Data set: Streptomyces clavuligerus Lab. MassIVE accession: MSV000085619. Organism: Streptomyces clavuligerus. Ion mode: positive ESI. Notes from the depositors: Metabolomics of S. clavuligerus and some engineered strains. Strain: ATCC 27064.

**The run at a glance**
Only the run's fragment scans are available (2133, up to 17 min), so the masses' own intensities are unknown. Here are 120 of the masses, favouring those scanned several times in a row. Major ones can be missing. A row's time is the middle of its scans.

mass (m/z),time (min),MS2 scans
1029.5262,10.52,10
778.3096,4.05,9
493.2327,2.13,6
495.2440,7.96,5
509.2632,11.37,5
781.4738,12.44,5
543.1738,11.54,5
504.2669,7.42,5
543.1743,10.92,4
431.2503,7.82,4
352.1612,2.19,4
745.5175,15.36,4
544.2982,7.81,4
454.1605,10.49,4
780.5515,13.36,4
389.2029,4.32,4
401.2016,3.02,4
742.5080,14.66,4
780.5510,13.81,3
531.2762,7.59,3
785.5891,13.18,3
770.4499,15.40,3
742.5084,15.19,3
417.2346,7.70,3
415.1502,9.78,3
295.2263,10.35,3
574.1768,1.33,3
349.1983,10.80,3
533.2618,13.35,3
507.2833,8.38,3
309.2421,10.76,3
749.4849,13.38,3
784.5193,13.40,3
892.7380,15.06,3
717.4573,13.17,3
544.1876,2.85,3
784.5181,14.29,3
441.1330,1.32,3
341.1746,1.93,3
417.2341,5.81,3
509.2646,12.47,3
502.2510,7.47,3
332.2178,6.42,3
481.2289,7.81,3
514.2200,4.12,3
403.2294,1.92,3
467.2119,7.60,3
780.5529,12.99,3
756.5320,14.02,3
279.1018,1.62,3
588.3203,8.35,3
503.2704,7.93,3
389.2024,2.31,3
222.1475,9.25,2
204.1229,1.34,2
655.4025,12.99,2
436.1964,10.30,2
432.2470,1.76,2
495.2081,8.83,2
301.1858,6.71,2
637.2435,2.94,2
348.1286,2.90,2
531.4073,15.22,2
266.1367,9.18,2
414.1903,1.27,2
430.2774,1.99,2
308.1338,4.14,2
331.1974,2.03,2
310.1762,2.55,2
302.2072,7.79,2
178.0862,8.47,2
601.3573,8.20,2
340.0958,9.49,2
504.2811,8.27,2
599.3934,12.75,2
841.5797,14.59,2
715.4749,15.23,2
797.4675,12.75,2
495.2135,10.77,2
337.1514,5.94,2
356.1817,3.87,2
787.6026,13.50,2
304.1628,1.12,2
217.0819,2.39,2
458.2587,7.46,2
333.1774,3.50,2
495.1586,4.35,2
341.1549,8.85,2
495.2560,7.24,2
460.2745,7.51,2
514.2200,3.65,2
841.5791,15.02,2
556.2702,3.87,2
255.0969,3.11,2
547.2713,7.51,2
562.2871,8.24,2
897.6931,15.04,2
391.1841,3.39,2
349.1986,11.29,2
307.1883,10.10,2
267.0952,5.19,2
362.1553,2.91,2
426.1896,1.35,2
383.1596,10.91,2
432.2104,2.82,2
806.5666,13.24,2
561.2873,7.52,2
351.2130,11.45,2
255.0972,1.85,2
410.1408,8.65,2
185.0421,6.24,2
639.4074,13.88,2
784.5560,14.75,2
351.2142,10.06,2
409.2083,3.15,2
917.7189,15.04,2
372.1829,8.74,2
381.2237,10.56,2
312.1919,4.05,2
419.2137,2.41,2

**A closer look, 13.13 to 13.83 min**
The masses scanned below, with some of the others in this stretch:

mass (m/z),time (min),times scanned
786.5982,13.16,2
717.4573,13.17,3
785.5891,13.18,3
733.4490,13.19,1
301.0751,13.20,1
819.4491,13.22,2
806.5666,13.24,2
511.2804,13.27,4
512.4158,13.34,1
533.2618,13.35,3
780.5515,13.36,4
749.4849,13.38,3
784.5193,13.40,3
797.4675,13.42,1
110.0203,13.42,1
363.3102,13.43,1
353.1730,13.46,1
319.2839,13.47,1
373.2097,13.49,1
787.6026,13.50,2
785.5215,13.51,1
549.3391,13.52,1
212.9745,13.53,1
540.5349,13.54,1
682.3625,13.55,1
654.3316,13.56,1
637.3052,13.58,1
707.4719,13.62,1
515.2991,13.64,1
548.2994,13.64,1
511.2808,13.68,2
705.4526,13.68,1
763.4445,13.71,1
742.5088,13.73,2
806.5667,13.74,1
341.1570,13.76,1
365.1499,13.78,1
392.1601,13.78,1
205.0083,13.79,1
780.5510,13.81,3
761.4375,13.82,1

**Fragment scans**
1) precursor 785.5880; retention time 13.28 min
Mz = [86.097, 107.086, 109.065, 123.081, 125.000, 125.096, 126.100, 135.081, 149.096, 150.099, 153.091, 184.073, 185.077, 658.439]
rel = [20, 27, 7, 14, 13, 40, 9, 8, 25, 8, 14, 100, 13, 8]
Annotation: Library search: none. No confident formula. Fragments with one fitting formula: 149.096 C10H13O+, 135.081 C9H11O+, 125.096 C8H13O+, 123.081 C8H11O+, 109.065 C7H9O+, 107.086 C8H11+, 86.097 C5H12N+.

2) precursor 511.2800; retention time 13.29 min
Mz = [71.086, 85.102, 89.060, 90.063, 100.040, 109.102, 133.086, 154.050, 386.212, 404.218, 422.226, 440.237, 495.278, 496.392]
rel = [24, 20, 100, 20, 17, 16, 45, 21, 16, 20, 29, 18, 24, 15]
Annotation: C29H39N2O6+; most likely C29H38N2O6 as [M+H]+. No structure assigned. This scan alone may not settle the call.
Assigned peaks: 71.086: C5H11+; 85.102: C6H13+; 100.040: C4H6NO2+; 109.102: C8H13+; 154.050: C7H8NO3+; 386.212: C26H28NO2+

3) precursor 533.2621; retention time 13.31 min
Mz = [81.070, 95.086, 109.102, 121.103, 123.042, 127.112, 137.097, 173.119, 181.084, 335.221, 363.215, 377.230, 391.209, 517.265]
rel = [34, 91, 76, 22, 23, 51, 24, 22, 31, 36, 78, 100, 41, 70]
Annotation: C29H38N2NaO6+; most likely C29H38N2O6 as [M+Na]+. No structure assigned. This ion alone may not settle the call.
Assigned peaks: 81.070: C6H9+; 95.086: C7H11+; 109.102: C8H13+; 123.042: C5H8NaO2+; 127.112: C8H15O+; 137.097: C9H13O+; 181.084: C8H14NaO3+; 363.215: C19H32NaO5+; 391.209: C20H32NaO6+

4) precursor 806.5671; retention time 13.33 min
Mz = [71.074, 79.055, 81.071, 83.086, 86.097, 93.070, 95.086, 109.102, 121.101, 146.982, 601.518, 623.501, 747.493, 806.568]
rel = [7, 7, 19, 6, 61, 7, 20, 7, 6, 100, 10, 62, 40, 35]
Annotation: C44H82NNaO8P+; most likely C44H82NO8P as [M+Na]+. No structure assigned. Class: Glycerophospholipids.
Assigned peaks: 79.055: C6H7+; 81.071: C6H9+; 83.086: C6H11+; 86.097: C5H12N+; 93.070: C7H9+; 95.086: C7H11+; 109.102: C8H13+; 121.101: C9H13+; 146.982: C2H5NaO4P+; 601.518: C37H70NaO4+; 747.493: C41H73NaO8P+ loss of C3H9N; 806.568: C44H82NNaO8P+ (precursor)

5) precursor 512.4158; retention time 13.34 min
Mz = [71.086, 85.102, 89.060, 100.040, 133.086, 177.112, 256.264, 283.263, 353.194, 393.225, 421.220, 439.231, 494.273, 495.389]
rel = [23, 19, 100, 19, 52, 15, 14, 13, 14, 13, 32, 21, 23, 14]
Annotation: C26H58NO8+; most likely C26H54O8 as [M+NH4]+. No structure assigned.
Chance of each structure for C26H54O8 [M+NH4]+: Dodecylheptaglycol, CCCCCCCCCCCCOCCOCCOCCOCCOCCOCCOCCO (0.38); CCCCCCOCCOCCOCCOCCOCCOCCOCCOCCCCCC (0.04); something else (0.58)
Assigned peaks: 71.086: C5H11+; 85.102: C6H13+; 89.060: C4H9O2+; 133.086: C6H13O3+; 177.112: C8H17O4+; 256.264: C16H34NO+; 495.389: C26H55O8+ loss of NH3

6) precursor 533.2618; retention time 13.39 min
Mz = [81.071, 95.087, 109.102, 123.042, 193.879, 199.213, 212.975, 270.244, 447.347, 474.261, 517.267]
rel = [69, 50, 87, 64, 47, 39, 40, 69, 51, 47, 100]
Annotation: C29H38N2NaO6+; most likely C29H38N2O6 as [M+Na]+. No structure assigned. This ion alone may not settle the call.
Assigned peaks: 81.071: C6H9+; 95.087: C7H11+; 109.102: C8H13+; 123.042: C5H8NaO2+; 270.244: C16H32NO2+

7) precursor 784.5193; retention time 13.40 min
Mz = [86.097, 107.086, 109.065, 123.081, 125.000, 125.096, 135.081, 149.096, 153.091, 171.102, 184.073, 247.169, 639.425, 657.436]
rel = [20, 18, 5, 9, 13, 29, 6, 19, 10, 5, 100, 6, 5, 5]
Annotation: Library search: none. No confident formula. Fragments with one fitting formula: 149.096 C10H13O+, 135.081 C9H11O+, 125.096 C8H13O+, 123.081 C8H11O+, 107.086 C8H11+, 86.097 C5H12N+.

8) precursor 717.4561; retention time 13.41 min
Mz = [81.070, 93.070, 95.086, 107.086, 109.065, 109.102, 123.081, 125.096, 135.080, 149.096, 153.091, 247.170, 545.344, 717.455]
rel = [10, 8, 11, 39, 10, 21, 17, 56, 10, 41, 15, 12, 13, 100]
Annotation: The ion is C41H65O10+.
Assigned peaks: 81.070: C6H9+; 93.070: C7H9+; 95.086: C7H11+; 107.086: C8H11+; 109.065: C7H9O+; 109.102: C8H13+; 123.081: C8H11O+; 125.096: C8H13O+; 135.080: C9H11O+; 149.096: C10H13O+; 153.091: C9H13O2+; 247.170: C16H23O2+; 717.455: C41H65O10+ (precursor)

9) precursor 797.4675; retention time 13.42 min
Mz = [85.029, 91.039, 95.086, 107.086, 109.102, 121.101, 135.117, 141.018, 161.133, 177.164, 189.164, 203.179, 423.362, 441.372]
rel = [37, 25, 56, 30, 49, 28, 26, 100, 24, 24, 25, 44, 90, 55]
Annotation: [M+H]+ of C42H68O14; a weak lead is Soyasaponin III, CC1(C)CC(O)C2(C)CCC3(C)C(=CCC4C5(C)CCC(OC6OC(C(=O)O)C(O)C(O)C6OC6OC(CO)C(O)C(O)C6O)C(C)(CO)C5CCC43C)C2C1 or something close to it.
Chance of each structure for C42H68O14 [M+H]+: Soyasaponin III, CC1(C)CC(O)C2(C)CCC3(C)C(=CCC4C5(C)CCC(OC6OC(C(=O)O)C(O)C(O)C6OC6OC(CO)C(O)C(O)C6O)C(C)(CO)C5CCC43C)C2C1 (0.15); something else (0.85)
Assigned peaks: 85.029: C4H5O2+; 91.039: C3H7O3+; 95.086: C7H11+; 107.086: C8H11+; 109.102: C8H13+; 121.101: C9H13+; 135.117: C10H15+; 141.018: C6H5O4+; 161.133: C12H17+; 177.164: C13H21+; 189.164: C14H21+; 203.179: C15H23+; 423.362: C30H47O+; 441.372: C30H49O2+

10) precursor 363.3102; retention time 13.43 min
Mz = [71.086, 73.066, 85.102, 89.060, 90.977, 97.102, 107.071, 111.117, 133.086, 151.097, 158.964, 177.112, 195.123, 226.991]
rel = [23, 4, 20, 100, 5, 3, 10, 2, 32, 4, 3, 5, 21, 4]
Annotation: Likely 3,6,9,12-Tetraoxatetracosan-1-ol, CCCCCCCCCCCCOCCOCCOCCOCCO or a close isomer (C20H42O5, [M+H]+). Class: Organooxygen compounds.
Assigned peaks: 71.086: C5H11+; 85.102: C6H13+; 107.071: C4H11O3+; 195.123: C8H19O5+

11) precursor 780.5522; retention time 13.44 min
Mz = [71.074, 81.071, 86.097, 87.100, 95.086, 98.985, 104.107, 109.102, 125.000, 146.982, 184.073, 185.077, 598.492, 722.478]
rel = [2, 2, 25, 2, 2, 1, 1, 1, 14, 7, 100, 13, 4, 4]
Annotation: C44H79NO8P+; most likely C44H78NO8P as [M+H]+. No structure assigned. Class: Glycerophospholipids.
Assigned peaks: 86.097: C5H12N+; 125.000: C2H6O4P+; 184.073: C5H15NO4P+

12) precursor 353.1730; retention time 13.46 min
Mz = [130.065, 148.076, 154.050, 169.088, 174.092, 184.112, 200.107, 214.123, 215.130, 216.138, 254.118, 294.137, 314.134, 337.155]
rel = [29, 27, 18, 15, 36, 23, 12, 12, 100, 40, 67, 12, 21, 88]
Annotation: Likely calcium adduct ion: CaC13H31NO7+.

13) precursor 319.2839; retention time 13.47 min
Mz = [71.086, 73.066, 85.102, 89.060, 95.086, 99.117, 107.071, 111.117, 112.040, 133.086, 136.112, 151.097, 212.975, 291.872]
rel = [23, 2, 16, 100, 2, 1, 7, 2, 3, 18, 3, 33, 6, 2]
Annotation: [M+H]+ of Triethylene Glycol Monododecyl Ether (C18H38O4); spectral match. CCCCCCCCCCCCOCCOCCOCCO Chain isomers are possible.
Assigned peaks: 71.086: C5H11+; 73.066: C4H9O+; 85.102: C6H13+; 99.117: C7H15+; 107.071: C4H11O3+; 151.097: C6H15O4+

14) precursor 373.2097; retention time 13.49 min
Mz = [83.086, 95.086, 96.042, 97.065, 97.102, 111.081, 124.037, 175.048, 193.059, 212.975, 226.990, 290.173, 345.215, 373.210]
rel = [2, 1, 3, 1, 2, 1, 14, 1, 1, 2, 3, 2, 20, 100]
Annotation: Tentative composition C19H30N2NaO4+.
Assigned peaks: 83.086: C6H11+; 95.086: C7H11+; 96.042: C3H7NNaO+; 97.065: C6H9O+; 97.102: C7H13+; 111.081: C7H11O+; 124.037: C4H7NNaO2+; 175.048: C7H8N2NaO2+; 193.059: C7H10N2NaO3+; 290.173: C15H25NNaO3+ loss of C4H5NO; 345.215: C18H30N2NaO3+ loss of CO; 373.210: C19H30N2NaO4+ (precursor)

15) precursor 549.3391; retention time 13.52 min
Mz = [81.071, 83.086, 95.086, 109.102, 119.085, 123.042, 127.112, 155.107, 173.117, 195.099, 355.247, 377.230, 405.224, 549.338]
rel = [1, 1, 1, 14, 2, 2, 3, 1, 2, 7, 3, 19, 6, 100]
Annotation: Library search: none. No confident formula. Fragments with one fitting formula: 173.117 C9H17O3+, 155.107 C9H15O2+, 127.112 C8H15O+, 119.085 C9H11+, 109.102 C8H13+, 95.086 C7H11+, 83.086 C6H11+.

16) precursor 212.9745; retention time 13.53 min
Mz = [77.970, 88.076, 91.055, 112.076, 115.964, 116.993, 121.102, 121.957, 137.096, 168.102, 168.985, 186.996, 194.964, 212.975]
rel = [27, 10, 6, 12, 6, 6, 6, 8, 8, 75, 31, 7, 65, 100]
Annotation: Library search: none. No confident formula. Mass differences fit H2O to 194.964, CO2 to 168.985.

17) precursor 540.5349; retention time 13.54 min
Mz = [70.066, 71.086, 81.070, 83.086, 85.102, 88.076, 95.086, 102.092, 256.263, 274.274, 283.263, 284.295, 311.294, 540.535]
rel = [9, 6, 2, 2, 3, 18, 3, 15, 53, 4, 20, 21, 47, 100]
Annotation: The ion is C34H70NO3+.
Assigned peaks: 70.066: C4H8N+; 71.086: C5H11+; 83.086: C6H11+; 85.102: C6H13+; 88.076: C4H10NO+; 95.086: C7H11+; 102.092: C5H12NO+; 256.263: C16H34NO+; 274.274: C16H36NO2+; 283.263: C18H35O2+; 284.295: C18H38NO+; 311.294: C20H39O2+; 540.535: C34H70NO3+ (precursor)

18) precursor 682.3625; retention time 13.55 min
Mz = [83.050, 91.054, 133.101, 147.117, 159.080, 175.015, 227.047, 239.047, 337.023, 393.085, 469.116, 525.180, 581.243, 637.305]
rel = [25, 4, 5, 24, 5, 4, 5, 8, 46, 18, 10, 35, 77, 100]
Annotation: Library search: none. No confident formula. Mass differences fit C2H7N to 637.305. Fragments with one fitting formula: 147.117 C11H15+, 83.050 C5H7O+.

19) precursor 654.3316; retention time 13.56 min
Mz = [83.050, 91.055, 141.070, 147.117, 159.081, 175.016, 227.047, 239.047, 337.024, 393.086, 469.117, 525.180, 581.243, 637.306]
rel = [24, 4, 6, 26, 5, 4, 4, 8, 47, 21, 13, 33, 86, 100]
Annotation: [M+NH4]+ of C33H50O8P2; best candidate, uncertain: CC(C)(C)c1ccc(OP2(=O)OCC3(CO2)COP(=O)(Oc2ccc(C(C)(C)C)cc2C(C)(C)C)OC3)c(C(C)(C)C)c1. Class: Organic phosphoric acids and derivatives.
Chance of each structure for C33H50O8P2 [M+NH4]+: CC(C)(C)c1ccc(OP2(=O)OCC3(CO2)COP(=O)(Oc2ccc(C(C)(C)C)cc2C(C)(C)C)OC3)c(C(C)(C)C)c1 (0.66); something else (0.34)
Assigned peaks: 83.050: C5H7O+; 91.055: C7H7+; 141.070: C11H9+; 147.117: C11H15+; 159.081: C11H11O+; 175.016: C6H8O4P+; 227.047: C10H12O4P+; 239.047: C11H12O4P+; 337.024: C11H15O8P2+; 393.086: C15H23O8P2+; 469.117: C21H27O8P2+; 525.180: C25H35O8P2+; 581.243: C29H43O8P2+ loss of C4H11N; 637.306: C33H51O8P2+ loss of NH3

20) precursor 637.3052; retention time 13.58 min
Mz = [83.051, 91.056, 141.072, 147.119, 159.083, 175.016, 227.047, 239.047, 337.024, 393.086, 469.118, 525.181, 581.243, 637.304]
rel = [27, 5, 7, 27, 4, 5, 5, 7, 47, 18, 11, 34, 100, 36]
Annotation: Elutes with scan 19, and together they fit one molecule, C33H50O8P2, as [M+NH4]+ there and [M+H]+ here. So this ion is probably C33H51O8P2+.
Chance of each structure for C33H50O8P2 [M+H]+: CC(C)(C)c1ccc(OP2(=O)OCC3(CO2)COP(=O)(Oc2ccc(C(C)(C)C)cc2C(C)(C)C)OC3)c(C(C)(C)C)c1 (0.49); something else (0.51)
Assigned peaks: 175.016: C6H8O4P+; 227.047: C10H12O4P+; 239.047: C11H12O4P+; 337.024: C11H15O8P2+; 393.086: C15H23O8P2+; 469.118: C21H27O8P2+; 525.181: C25H35O8P2+; 581.243: C29H43O8P2+ loss of C4H8; 637.304: C33H51O8P2+ (precursor)

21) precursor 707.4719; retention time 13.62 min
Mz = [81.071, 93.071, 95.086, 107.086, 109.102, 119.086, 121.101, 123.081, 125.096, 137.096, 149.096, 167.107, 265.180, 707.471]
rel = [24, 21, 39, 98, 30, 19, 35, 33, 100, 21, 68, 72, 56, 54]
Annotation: The ion is C40H67O10+.
Assigned peaks: 81.071: C6H9+; 93.071: C7H9+; 95.086: C7H11+; 107.086: C8H11+; 109.102: C8H13+; 119.086: C9H11+; 121.101: C9H13+; 123.081: C8H11O+; 125.096: C8H13O+; 137.096: C9H13O+; 149.096: C10H13O+; 167.107: C10H15O2+; 265.180: C16H25O3+; 707.471: C40H67O10+ (precursor)

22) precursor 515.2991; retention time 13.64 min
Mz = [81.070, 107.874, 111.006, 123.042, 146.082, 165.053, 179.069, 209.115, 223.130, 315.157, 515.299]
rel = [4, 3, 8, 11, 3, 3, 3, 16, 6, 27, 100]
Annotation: Tentative composition C28H44NaO7+.
Assigned peaks: 81.070: C6H9+; 111.006: C3H4NaO3+; 123.042: C5H8NaO2+; 165.053: C7H10NaO3+; 179.069: C8H12NaO3+; 209.115: C10H18NaO3+; 223.130: C11H20NaO3+; 315.157: C17H24NaO4+; 515.299: C28H44NaO7+ (precursor)

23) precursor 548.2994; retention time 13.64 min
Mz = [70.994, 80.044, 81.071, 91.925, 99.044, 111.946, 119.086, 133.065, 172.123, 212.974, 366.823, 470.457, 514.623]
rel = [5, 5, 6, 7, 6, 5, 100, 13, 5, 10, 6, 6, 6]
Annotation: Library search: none. No confident formula. Fragments with one fitting formula: 119.086 C9H11+, 99.044 C5H7O2+.

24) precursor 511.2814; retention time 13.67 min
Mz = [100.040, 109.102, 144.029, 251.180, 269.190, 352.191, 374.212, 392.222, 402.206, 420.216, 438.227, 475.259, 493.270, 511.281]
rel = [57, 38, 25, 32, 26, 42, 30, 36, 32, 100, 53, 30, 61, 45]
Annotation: C29H39N2O6+; most likely C29H38N2O6 as [M+H]+. No structure assigned.
Chance of each structure for C29H38N2O6 [M+H]+: Maltophilin, CCC1CC2CC3C4CC=CC(=O)NCCC(O)C5NC(=O)C(=C(O)C=CC4CC(=O)C3C2C1C)C5=O (0.10); something else (0.90)
Assigned peaks: 100.040: C4H6NO2+; 109.102: C8H13+; 144.029: C5H6NO4+; 251.180: C19H23+; 269.190: C19H25O+; 352.191: C22H26NO3+; 374.212: C25H28NO2+; 392.222: C25H30NO3+; 402.206: C23H30O6+•; 438.227: C26H32NO5+ loss of C3H7NO; 475.259: C29H35N2O4+ loss of 2 H2O; 493.270: C29H37N2O5+ loss of H2O; 511.281: C29H39N2O6+ (precursor)

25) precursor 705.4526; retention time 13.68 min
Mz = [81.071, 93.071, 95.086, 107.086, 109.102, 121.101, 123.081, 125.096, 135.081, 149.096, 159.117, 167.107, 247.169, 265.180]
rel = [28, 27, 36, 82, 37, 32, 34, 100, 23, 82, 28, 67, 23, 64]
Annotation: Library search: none. Ranked ion formulas (unconfirmed): C35H65N2O12+ 0.37; C47H61O5+ 0.09. Fragments with one fitting formula: 159.117 C12H15+, 149.096 C10H13O+, 135.081 C9H11O+, 125.096 C8H13O+, 123.081 C8H11O+, 121.101 C9H13+, 109.102 C8H13+, 107.086 C8H11+, 95.086 C7H11+, 81.071 C6H9+.

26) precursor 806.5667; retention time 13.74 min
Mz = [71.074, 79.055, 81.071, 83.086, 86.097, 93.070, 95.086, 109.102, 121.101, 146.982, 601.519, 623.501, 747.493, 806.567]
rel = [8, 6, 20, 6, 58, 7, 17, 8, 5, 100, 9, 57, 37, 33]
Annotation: C44H82NNaO8P+; most likely C44H82NO8P as [M+Na]+. No structure assigned. Class: Glycerophospholipids.
Assigned peaks: 79.055: C6H7+; 81.071: C6H9+; 83.086: C6H11+; 86.097: C5H12N+; 93.070: C7H9+; 95.086: C7H11+; 109.102: C8H13+; 121.101: C9H13+; 146.982: C2H5NaO4P+; 747.493: C41H73NaO8P+ loss of C3H9N; 806.567: C44H82NNaO8P+ (precursor)

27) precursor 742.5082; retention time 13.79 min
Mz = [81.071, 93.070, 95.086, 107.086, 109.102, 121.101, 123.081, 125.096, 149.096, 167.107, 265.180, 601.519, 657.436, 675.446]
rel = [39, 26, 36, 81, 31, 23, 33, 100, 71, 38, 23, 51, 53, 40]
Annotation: Nigericin, COC1CC(CC2CCC(C)C(C(C)C(=O)O)O2)OC2(OC(C)(C3CCC(C)(C4OC(C5OC(O)(CO)C(C)CC5C)CC4C)O3)CC2C)C1C or a close isomer (C40H68O11, [M+NH4]+).
Chance of each structure for C40H68O11 [M+NH4]+: Nigericin, COC1CC(CC2CCC(C)C(C(C)C(=O)O)O2)OC2(OC(C)(C3CCC(C)(C4OC(C5OC(O)(CO)C(C)CC5C)CC4C)O3)CC2C)C1C (0.26); Abierixin, COC1CC(CC(O)CCC(C)C=C(C)C(=O)O)OC2(OC(C)(C3CCC(C)(C4OC(C5OC(O)(CO)C(C)CC5C)CC4C)O3)CC2C)C1C (0.12); CC1CC(C)C(O)(CO)OC1C1CC(C)C(C2(C)CCC(C3(C)CC(C)C4(OC(CC5CCC(C)C(C(C)C(=O)O)O5)CC(CO)C4C)O3)O2)O1 (0.04); something else (0.58)
Assigned peaks: 81.071: C6H9+; 93.070: C7H9+; 95.086: C7H11+; 107.086: C8H11+; 109.102: C8H13+; 121.101: C9H13+; 123.081: C8H11O+; 125.096: C8H13O+; 149.096: C10H13O+; 167.107: C10H15O2+; 265.180: C16H25O3+; 601.519: C39H69O4+; 657.436: C39H61O8+; 675.446: C39H63O9+

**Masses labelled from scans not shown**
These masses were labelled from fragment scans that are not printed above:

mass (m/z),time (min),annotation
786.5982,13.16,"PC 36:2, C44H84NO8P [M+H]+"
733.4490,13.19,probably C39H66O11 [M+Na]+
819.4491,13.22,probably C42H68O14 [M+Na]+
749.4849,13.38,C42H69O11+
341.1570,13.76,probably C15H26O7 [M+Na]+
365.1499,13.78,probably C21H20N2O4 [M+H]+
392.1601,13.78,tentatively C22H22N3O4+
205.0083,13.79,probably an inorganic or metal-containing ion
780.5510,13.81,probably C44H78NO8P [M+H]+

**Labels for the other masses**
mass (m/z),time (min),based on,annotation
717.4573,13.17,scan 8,C41H65O10+
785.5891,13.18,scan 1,not assigned
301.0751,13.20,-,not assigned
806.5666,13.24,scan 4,probably C44H82NO8P [M+Na]+
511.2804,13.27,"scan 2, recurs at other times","probably C29H38N2O6 [M+H]+ (perhaps background, or a peak's tail)"
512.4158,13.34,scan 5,probably C26H54O8 [M+NH4]+
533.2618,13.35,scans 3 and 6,probably C29H38N2O6 [M+Na]+
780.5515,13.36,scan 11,probably C44H78NO8P [M+H]+
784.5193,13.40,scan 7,not assigned
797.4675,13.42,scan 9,"tentatively Soyasaponin III or an isomer, C42H68O14 [M+H]+"
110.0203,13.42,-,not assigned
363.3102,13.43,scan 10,"likely 3,6,9,12-Tetraoxatetracosan-1-ol or an isomer, C20H42O5 [M+H]+, usually a lab contaminant"
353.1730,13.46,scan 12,probably a calcium adduct ion
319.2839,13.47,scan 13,"putatively Triethylene Glycol Monododecyl Ether or an isomer, C18H38O4 [M+H]+, usually a lab contaminant"
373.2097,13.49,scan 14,tentatively C19H30N2NaO4+
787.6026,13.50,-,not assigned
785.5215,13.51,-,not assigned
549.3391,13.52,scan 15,not assigned
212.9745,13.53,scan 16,not assigned
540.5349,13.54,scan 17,C34H70NO3+
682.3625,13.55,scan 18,not assigned
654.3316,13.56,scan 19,"tentatively CC(C)(C)c1ccc(OP2(=O)OCC3(CO2)COP(=O)(Oc2ccc(C(C)(C)C)cc2C(C)(C)C)OC3)c(C(C)(C)C)c1, C33H50O8P2 [M+NH4]+, usually a lab contaminant"
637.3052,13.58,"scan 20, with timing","probably [M+H]+ of the molecule that gives 654.3316 (C33H50O8P2), usually a lab contaminant"
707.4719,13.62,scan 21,C40H67O10+
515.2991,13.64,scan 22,tentatively C28H44NaO7+
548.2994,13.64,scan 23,not assigned
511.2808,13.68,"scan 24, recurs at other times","probably C29H38N2O6 [M+H]+ (perhaps background, or a peak's tail)"
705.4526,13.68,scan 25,not assigned
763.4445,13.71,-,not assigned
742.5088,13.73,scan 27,"Nigericin or an isomer, C40H68O11 [M+NH4]+"
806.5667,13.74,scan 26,probably C44H82NO8P [M+Na]+
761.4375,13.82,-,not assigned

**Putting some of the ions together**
- At 13.56 min, 2 masses probably come from one molecule, tentatively CC(C)(C)c1ccc(OP2(=O)OCC3(CO2)COP(=O)(Oc2ccc(C(C)(C)C)cc2C(C)(C)C)OC3)c(C(C)(C)C)c1 (C33H50O8P2), usually a lab contaminant: 654.3316 [M+NH4]+ and 637.3052 [M+H]+.